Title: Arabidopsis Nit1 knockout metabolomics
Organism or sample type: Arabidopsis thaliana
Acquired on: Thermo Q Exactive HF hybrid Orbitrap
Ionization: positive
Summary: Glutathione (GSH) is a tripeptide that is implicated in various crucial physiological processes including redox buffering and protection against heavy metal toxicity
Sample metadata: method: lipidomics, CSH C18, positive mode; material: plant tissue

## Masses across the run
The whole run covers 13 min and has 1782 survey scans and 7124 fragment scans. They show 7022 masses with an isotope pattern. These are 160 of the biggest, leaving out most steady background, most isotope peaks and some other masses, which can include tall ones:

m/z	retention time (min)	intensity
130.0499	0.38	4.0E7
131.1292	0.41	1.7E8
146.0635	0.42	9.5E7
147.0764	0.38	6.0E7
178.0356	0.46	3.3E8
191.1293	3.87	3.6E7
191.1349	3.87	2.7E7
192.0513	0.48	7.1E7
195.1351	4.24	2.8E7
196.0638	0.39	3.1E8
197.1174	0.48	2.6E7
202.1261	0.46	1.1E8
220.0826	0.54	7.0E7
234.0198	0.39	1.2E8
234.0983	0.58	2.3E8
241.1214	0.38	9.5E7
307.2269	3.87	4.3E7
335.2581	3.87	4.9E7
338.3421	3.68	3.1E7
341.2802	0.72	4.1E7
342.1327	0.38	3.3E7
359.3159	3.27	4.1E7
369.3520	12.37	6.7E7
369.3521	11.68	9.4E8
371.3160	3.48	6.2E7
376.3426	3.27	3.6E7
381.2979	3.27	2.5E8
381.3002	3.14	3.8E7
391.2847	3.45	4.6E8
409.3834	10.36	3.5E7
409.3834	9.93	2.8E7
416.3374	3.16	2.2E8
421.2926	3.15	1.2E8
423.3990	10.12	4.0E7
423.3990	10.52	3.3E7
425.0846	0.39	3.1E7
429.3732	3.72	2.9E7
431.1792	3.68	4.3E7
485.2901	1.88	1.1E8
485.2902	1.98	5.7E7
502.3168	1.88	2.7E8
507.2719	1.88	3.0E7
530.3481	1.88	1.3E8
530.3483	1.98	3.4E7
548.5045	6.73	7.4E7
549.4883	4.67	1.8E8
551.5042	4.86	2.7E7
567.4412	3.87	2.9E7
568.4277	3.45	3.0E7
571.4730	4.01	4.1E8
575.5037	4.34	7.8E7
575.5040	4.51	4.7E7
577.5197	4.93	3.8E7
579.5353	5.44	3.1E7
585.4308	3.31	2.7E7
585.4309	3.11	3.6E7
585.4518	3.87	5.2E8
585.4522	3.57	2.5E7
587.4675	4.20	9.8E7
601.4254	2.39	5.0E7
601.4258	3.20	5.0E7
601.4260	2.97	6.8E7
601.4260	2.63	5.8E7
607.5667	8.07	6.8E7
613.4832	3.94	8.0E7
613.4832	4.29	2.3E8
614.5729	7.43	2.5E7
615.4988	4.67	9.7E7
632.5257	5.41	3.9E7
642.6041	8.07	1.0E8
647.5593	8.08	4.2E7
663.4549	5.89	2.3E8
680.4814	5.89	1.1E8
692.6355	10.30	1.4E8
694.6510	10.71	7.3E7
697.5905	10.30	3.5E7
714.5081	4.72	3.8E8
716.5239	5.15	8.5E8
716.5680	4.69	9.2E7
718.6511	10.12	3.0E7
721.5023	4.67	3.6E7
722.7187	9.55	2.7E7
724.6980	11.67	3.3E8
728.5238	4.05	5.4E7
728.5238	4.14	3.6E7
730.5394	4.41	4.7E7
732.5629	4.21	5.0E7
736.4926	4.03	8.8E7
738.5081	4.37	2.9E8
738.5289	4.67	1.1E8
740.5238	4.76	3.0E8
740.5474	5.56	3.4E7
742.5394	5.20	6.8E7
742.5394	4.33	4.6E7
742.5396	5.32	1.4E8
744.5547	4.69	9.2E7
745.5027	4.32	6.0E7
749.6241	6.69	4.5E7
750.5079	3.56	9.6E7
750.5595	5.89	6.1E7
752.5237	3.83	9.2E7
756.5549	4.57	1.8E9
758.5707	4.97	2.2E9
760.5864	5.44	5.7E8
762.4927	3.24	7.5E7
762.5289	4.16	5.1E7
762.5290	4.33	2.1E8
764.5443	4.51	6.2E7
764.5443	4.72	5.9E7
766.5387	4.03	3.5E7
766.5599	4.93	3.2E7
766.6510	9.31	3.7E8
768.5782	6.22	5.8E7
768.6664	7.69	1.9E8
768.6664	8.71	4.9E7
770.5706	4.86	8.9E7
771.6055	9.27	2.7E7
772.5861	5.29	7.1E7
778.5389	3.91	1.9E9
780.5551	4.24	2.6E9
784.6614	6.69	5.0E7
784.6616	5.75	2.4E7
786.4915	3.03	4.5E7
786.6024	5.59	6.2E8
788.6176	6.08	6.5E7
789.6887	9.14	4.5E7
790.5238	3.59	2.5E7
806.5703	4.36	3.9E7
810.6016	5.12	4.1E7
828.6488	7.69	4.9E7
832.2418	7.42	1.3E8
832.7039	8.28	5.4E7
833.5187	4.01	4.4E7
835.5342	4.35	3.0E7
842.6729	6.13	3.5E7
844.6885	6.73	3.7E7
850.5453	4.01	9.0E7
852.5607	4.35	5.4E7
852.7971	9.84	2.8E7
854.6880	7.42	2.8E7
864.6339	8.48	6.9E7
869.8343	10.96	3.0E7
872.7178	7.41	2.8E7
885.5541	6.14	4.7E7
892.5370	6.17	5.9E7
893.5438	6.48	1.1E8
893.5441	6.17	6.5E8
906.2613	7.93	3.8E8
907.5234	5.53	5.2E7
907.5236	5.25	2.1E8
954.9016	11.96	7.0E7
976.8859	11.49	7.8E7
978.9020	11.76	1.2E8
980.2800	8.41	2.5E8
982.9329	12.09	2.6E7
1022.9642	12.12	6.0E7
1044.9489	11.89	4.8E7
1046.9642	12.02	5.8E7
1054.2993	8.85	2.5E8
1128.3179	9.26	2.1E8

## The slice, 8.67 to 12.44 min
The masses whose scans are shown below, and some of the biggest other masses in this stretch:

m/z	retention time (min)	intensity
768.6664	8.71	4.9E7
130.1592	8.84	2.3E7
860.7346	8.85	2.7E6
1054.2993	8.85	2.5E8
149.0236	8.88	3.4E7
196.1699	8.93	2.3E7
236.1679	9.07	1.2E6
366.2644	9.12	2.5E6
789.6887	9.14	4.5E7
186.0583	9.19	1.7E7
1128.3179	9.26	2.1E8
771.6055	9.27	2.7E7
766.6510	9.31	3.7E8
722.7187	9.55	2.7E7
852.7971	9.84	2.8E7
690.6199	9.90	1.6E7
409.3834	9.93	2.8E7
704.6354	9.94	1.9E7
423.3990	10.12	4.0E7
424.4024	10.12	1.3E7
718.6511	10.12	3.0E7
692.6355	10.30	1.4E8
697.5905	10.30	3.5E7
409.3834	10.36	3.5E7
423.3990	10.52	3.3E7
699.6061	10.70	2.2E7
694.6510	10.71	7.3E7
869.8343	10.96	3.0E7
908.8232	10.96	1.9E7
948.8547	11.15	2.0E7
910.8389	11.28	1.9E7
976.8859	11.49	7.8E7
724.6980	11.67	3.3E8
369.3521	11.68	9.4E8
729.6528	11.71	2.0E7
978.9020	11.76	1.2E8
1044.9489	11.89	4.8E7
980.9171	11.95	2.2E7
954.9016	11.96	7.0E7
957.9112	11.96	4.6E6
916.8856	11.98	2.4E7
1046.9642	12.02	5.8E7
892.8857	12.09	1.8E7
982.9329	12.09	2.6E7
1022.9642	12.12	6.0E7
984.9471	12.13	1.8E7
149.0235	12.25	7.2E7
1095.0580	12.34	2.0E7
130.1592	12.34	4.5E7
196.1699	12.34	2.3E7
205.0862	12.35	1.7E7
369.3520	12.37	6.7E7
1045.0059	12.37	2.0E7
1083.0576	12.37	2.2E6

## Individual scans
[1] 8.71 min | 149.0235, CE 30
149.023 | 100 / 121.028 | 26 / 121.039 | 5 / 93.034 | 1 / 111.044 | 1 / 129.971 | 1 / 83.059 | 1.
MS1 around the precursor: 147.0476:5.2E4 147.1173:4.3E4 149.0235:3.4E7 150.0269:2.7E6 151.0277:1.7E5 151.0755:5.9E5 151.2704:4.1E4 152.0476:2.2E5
Composition C8H5O3+; not identified further. Confidence 1.00.
Peak assignments:
- 93.034 C6H5O+ (loss of C2O2)
- 121.028 C7H5O2+ (loss of CO)
- 149.023 precursor

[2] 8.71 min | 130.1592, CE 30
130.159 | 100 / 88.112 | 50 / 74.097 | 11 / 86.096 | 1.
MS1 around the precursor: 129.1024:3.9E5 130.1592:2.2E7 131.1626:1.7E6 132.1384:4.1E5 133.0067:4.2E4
Composition C8H20N+; not identified further. Confidence 1.00.
Peak assignments:
- 74.097 C4H12N+ (loss of C4H8)
- 88.112 C5H14N+ (loss of C3H6)
- 130.159 precursor

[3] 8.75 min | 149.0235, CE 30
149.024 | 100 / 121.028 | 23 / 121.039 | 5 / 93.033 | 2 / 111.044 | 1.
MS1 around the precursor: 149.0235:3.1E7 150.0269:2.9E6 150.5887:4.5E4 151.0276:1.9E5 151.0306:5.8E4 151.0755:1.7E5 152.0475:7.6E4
Composition C8H5O3+; not identified further. Confidence 1.00.
Peak assignments:
- 93.033 C6H5O+ (loss of C2O2)
- 121.028 C7H5O2+ (loss of CO)
- 149.024 precursor

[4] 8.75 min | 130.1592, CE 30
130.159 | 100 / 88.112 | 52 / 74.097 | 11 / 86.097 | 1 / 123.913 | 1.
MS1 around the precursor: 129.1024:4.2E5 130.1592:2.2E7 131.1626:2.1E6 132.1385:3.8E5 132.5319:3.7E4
Composition C8H20N+; not identified further. Confidence 1.00.
Peak assignments:
- 74.097 C4H12N+ (loss of C4H8)
- 88.112 C5H14N+ (loss of C3H6)
- 130.159 precursor

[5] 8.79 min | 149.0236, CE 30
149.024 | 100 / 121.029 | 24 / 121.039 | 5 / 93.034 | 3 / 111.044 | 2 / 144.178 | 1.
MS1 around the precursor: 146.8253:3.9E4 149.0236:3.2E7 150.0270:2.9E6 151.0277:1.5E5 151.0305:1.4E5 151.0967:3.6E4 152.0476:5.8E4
Composition C8H5O3+; not identified further. Confidence 1.00.
Peak assignments:
- 93.034 C6H5O+ (loss of C2O2)
- 121.029 C7H5O2+ (loss of CO)
- 149.024 precursor

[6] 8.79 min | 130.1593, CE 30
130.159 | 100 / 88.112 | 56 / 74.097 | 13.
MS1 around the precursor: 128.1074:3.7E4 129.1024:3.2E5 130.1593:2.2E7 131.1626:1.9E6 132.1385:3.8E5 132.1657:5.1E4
Composition C8H20N+; not identified further. Confidence 1.00.
Peak assignments:
- 74.097 C4H12N+ (loss of C4H8)
- 88.112 C5H14N+ (loss of C3H6)
- 130.159 precursor

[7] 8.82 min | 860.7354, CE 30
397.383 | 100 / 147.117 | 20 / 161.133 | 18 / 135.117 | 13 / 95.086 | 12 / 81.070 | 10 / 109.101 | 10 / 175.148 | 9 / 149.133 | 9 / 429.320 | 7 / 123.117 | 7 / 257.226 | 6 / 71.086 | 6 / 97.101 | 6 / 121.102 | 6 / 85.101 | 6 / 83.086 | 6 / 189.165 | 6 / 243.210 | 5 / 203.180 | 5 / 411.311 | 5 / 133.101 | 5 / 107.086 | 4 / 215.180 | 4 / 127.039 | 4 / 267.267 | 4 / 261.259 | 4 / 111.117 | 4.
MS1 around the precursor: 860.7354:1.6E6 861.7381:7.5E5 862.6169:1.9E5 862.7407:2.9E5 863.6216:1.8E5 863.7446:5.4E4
[M+NH4]+ of C53H94O7: CCCCCCCCCCCCCCCCCC(=O)OCC1OC(OC2CCC3(C)C(=CCC4C3CCC3(C)C(C(C)CCC(CC)C(C)C)CCC43)C2)C(O)C(O)C1O, or an isomer much like it. Confidence 0.92.
Peak assignments:
- 71.086 C5H11+
- 81.070 C6H9+
- 83.086 C6H11+
- 85.101 C6H13+
- 95.086 C7H11+
- 97.101 C7H13+
- 107.086 C8H11+
- 109.101 C8H13+
- 123.117 C9H15+
- 127.039 C6H7O3+
- 133.101 C10H13+
- 135.117 C10H15+
- 147.117 C11H15+
- 149.133 C11H17+
- 161.133 C12H17+
- 175.148 C13H19+
- 189.165 C14H21+
- 203.180 C15H23+
- 215.180 C16H23+
- 243.210 C18H27+
- 257.226 C19H29+
- 397.383 C29H49+
- 411.311 C24H43O5+
- 429.320 C24H45O6+

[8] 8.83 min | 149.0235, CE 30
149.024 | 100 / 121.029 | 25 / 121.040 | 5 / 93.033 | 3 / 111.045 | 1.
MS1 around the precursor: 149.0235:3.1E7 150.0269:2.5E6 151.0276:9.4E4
Composition C8H5O3+; not identified further. Confidence 1.00.
Peak assignments:
- 93.033 C6H5O+ (loss of C2O2)
- 121.029 C7H5O2+ (loss of CO)
- 149.024 precursor

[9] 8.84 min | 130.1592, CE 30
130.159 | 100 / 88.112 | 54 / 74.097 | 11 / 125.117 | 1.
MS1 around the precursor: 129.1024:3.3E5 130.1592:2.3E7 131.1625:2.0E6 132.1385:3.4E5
Composition C8H20N+; not identified further. Confidence 1.00.
Peak assignments:
- 74.097 C4H12N+ (loss of C4H8)
- 88.112 C5H14N+ (loss of C3H6)
- 130.159 precursor

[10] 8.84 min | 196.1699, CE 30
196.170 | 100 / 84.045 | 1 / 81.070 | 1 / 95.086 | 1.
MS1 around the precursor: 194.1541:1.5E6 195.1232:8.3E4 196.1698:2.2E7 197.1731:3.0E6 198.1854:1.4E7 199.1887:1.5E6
Composition C12H22NO+; not identified further. Confidence 1.00.
Peak assignments:
- 81.070 C6H9+
- 84.045 C4H6NO+
- 95.086 C7H11+
- 196.170 precursor

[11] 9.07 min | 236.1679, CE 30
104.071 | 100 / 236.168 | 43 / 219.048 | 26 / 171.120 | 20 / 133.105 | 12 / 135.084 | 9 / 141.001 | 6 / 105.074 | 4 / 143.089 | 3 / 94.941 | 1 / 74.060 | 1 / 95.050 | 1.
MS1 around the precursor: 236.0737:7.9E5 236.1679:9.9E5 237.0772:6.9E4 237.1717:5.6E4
Ranked ion formulas (unconfirmed): C11H26NO2S+, score 0.69. If C11H26NO2S+: fragments: 171.120 C10H19S+, 135.084 C6H15OS+, 133.105 C7H17S+, 104.071 C4H10NO2+. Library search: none.

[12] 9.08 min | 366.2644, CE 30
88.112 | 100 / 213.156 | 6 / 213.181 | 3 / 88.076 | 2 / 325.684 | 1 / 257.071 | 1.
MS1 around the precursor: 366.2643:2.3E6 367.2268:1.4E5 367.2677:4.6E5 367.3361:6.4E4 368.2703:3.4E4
Tentative composition C21H36NO4+. Confidence 0.64.
Peak assignments:
- 88.112 C5H14N+

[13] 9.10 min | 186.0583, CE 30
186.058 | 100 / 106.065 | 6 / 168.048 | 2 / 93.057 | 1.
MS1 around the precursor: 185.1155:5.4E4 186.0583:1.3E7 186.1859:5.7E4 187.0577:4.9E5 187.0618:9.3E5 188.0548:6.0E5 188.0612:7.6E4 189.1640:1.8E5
Tentative composition C8H12NO2S+. This spectrum alone may not be enough to confirm it. Confidence 0.72.
Peak assignments:
- 93.057 C6H7N+•
- 106.065 C7H8N+ (loss of CH4O2S)
- 168.048 C8H10NOS+ (loss of H2O)
- 186.058 precursor

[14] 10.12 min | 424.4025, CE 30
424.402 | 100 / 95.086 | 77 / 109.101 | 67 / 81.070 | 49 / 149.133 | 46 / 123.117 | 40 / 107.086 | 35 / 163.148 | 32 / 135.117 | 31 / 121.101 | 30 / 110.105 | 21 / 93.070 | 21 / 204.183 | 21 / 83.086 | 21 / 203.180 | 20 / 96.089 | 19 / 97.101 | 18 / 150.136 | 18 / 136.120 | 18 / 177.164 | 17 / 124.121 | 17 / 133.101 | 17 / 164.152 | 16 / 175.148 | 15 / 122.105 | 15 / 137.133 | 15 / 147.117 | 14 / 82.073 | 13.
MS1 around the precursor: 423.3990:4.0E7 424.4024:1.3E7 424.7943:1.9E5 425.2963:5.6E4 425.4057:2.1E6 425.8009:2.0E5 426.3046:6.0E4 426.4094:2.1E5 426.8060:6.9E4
Tentative composition C31H51+. What was isolated is the M+1 isotope of that ion. Confidence 0.90.

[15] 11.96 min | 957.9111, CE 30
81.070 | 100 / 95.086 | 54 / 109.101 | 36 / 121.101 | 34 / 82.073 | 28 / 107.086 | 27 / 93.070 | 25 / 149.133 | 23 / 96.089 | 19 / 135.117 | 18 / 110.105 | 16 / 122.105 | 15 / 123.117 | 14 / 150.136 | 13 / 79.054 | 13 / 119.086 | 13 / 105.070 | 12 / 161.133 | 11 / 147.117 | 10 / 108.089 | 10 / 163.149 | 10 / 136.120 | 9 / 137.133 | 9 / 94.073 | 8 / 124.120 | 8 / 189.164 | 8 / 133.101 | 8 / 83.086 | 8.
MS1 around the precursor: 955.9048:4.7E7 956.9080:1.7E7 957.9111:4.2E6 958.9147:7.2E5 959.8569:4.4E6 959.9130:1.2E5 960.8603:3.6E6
Fragments with one fitting formula: 161.133 C12H17+, 149.133 C11H17+, 147.117 C11H15+, 137.133 C10H17+, 135.117 C10H15+, 133.101 C10H13+, 123.117 C9H15+, 119.086 C9H11+, 109.101 C8H13+, 107.086 C8H11+, 105.070 C8H9+, 95.086 C7H11+, 93.070 C7H9+, 83.086 C6H11+, 81.070 C6H9+, 79.054 C6H7+. Formula: undetermined. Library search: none.

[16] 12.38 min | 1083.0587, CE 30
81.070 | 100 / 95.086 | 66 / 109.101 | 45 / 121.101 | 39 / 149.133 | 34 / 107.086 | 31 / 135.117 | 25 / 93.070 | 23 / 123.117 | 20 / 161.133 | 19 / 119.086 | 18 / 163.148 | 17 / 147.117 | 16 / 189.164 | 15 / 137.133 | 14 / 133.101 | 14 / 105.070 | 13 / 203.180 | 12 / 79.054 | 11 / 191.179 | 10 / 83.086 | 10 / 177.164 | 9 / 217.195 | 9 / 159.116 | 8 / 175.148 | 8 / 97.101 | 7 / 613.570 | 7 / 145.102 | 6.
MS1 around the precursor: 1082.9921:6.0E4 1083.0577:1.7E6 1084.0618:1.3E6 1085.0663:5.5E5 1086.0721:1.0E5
Fragments with one fitting formula: 163.148 C12H19+, 161.133 C12H17+, 149.133 C11H17+, 147.117 C11H15+, 145.102 C11H13+, 137.133 C10H17+, 135.117 C10H15+, 133.101 C10H13+, 123.117 C9H15+, 119.086 C9H11+, 109.101 C8H13+, 107.086 C8H11+, 105.070 C8H9+, 97.101 C7H13+, 95.086 C7H11+, 93.070 C7H9+, 83.086 C6H11+, 81.070 C6H9+, 79.054 C6H7+. Formula: undetermined. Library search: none.

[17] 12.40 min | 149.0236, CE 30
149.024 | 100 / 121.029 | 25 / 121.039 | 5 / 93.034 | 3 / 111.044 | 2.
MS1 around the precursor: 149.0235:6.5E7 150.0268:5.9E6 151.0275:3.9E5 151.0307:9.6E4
Composition C8H5O3+; not identified further. Confidence 1.00.
Peak assignments:
- 93.034 C6H5O+ (loss of C2O2)
- 121.029 C7H5O2+ (loss of CO)
- 149.024 precursor

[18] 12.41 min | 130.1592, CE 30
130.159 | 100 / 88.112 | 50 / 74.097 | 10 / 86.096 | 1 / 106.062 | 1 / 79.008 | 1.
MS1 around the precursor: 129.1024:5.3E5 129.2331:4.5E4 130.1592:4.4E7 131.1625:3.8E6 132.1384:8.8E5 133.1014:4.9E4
Composition C8H20N+; not identified further. Confidence 1.00.
Peak assignments:
- 74.097 C4H12N+ (loss of C4H8)
- 88.112 C5H14N+ (loss of C3H6)
- 130.159 precursor

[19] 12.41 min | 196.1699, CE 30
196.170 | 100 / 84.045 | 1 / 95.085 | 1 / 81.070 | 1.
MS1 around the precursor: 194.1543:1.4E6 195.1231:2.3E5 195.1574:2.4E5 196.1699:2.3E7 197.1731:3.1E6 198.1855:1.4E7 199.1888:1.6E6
Composition C12H22NO+; not identified further. Confidence 1.00.
Peak assignments:
- 81.070 C6H9+
- 84.045 C4H6NO+
- 95.085 C7H11+
- 196.170 precursor

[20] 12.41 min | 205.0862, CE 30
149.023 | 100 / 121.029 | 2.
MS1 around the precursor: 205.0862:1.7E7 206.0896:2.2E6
Composition C12H13O3+; not identified further. Confidence 0.97.
Peak assignments:
- 149.023 C8H5O3+ (loss of C4H8)

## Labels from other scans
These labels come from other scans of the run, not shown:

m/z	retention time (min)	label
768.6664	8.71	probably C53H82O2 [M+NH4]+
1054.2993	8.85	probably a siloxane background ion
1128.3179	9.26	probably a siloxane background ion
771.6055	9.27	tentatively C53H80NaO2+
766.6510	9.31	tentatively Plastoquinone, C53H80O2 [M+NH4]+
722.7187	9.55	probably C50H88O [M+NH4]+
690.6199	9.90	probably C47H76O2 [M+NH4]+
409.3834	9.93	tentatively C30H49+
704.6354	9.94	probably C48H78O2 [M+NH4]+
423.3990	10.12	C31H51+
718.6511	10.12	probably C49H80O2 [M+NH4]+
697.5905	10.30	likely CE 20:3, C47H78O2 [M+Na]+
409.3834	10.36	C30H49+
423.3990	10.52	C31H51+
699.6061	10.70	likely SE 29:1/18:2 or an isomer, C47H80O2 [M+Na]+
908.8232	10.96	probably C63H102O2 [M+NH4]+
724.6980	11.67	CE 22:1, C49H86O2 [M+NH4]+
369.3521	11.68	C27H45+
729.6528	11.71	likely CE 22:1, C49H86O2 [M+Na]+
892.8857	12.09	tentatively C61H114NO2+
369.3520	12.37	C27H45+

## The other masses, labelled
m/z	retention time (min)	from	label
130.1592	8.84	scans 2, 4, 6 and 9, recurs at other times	C8H20N+ (perhaps background, or a peak's tail)
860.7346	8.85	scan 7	CCCCCCCCCCCCCCCCCC(=O)OCC1OC(OC2CCC3(C)C(=CCC4C3CCC3(C)C(C(C)CCC(CC)C(C)C)CCC43)C2)C(O)C(O)C1O or an isomer, C53H94O7 [M+NH4]+
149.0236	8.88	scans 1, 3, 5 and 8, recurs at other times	C8H5O3+ (perhaps background, or a peak's tail)
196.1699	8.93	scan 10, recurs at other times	C12H22NO+ (perhaps background, or a peak's tail)
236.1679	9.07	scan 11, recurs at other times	not assigned (perhaps background, or a peak's tail)
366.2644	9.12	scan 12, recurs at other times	tentatively C21H36NO4+ (perhaps background, or a peak's tail)
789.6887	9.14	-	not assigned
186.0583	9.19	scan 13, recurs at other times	tentatively C8H12NO2S+ (perhaps background, or a peak's tail)
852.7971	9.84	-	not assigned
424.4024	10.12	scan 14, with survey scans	probably an isotope peak of 423.3990
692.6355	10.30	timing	probably [M+NH4]+ of the molecule that gives 697.5905 (likely CE 20:3)
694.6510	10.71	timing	probably [M+NH4]+ of the molecule that gives 699.6061 (likely SE 29:1/18:2 or an isomer)
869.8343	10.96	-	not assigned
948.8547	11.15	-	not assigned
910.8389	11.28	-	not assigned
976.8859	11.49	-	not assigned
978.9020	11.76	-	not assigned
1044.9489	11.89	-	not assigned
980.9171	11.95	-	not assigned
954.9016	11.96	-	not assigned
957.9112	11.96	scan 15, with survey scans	probably an isotope peak of 954.9016
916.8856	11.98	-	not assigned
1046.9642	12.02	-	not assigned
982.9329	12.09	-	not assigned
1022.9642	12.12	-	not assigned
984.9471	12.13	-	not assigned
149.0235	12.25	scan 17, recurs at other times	C8H5O3+ (perhaps background, or a peak's tail)
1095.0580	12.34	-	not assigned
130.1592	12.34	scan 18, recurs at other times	C8H20N+ (perhaps background, or a peak's tail)
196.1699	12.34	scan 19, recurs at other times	C12H22NO+ (perhaps background, or a peak's tail)
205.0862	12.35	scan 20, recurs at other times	C12H13O3+ (perhaps background, or a peak's tail)
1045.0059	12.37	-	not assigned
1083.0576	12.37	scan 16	not assigned

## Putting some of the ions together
- At 10.30 min, 2 masses probably come from one molecule, likely CE 20:3 (C47H78O2): 697.5905 [M+Na]+ and 692.6355 [M+NH4]+.
- At 10.70 min, 2 masses probably come from one molecule, likely SE 29:1/18:2 or an isomer (C47H80O2): 699.6061 [M+Na]+ and 694.6510 [M+NH4]+.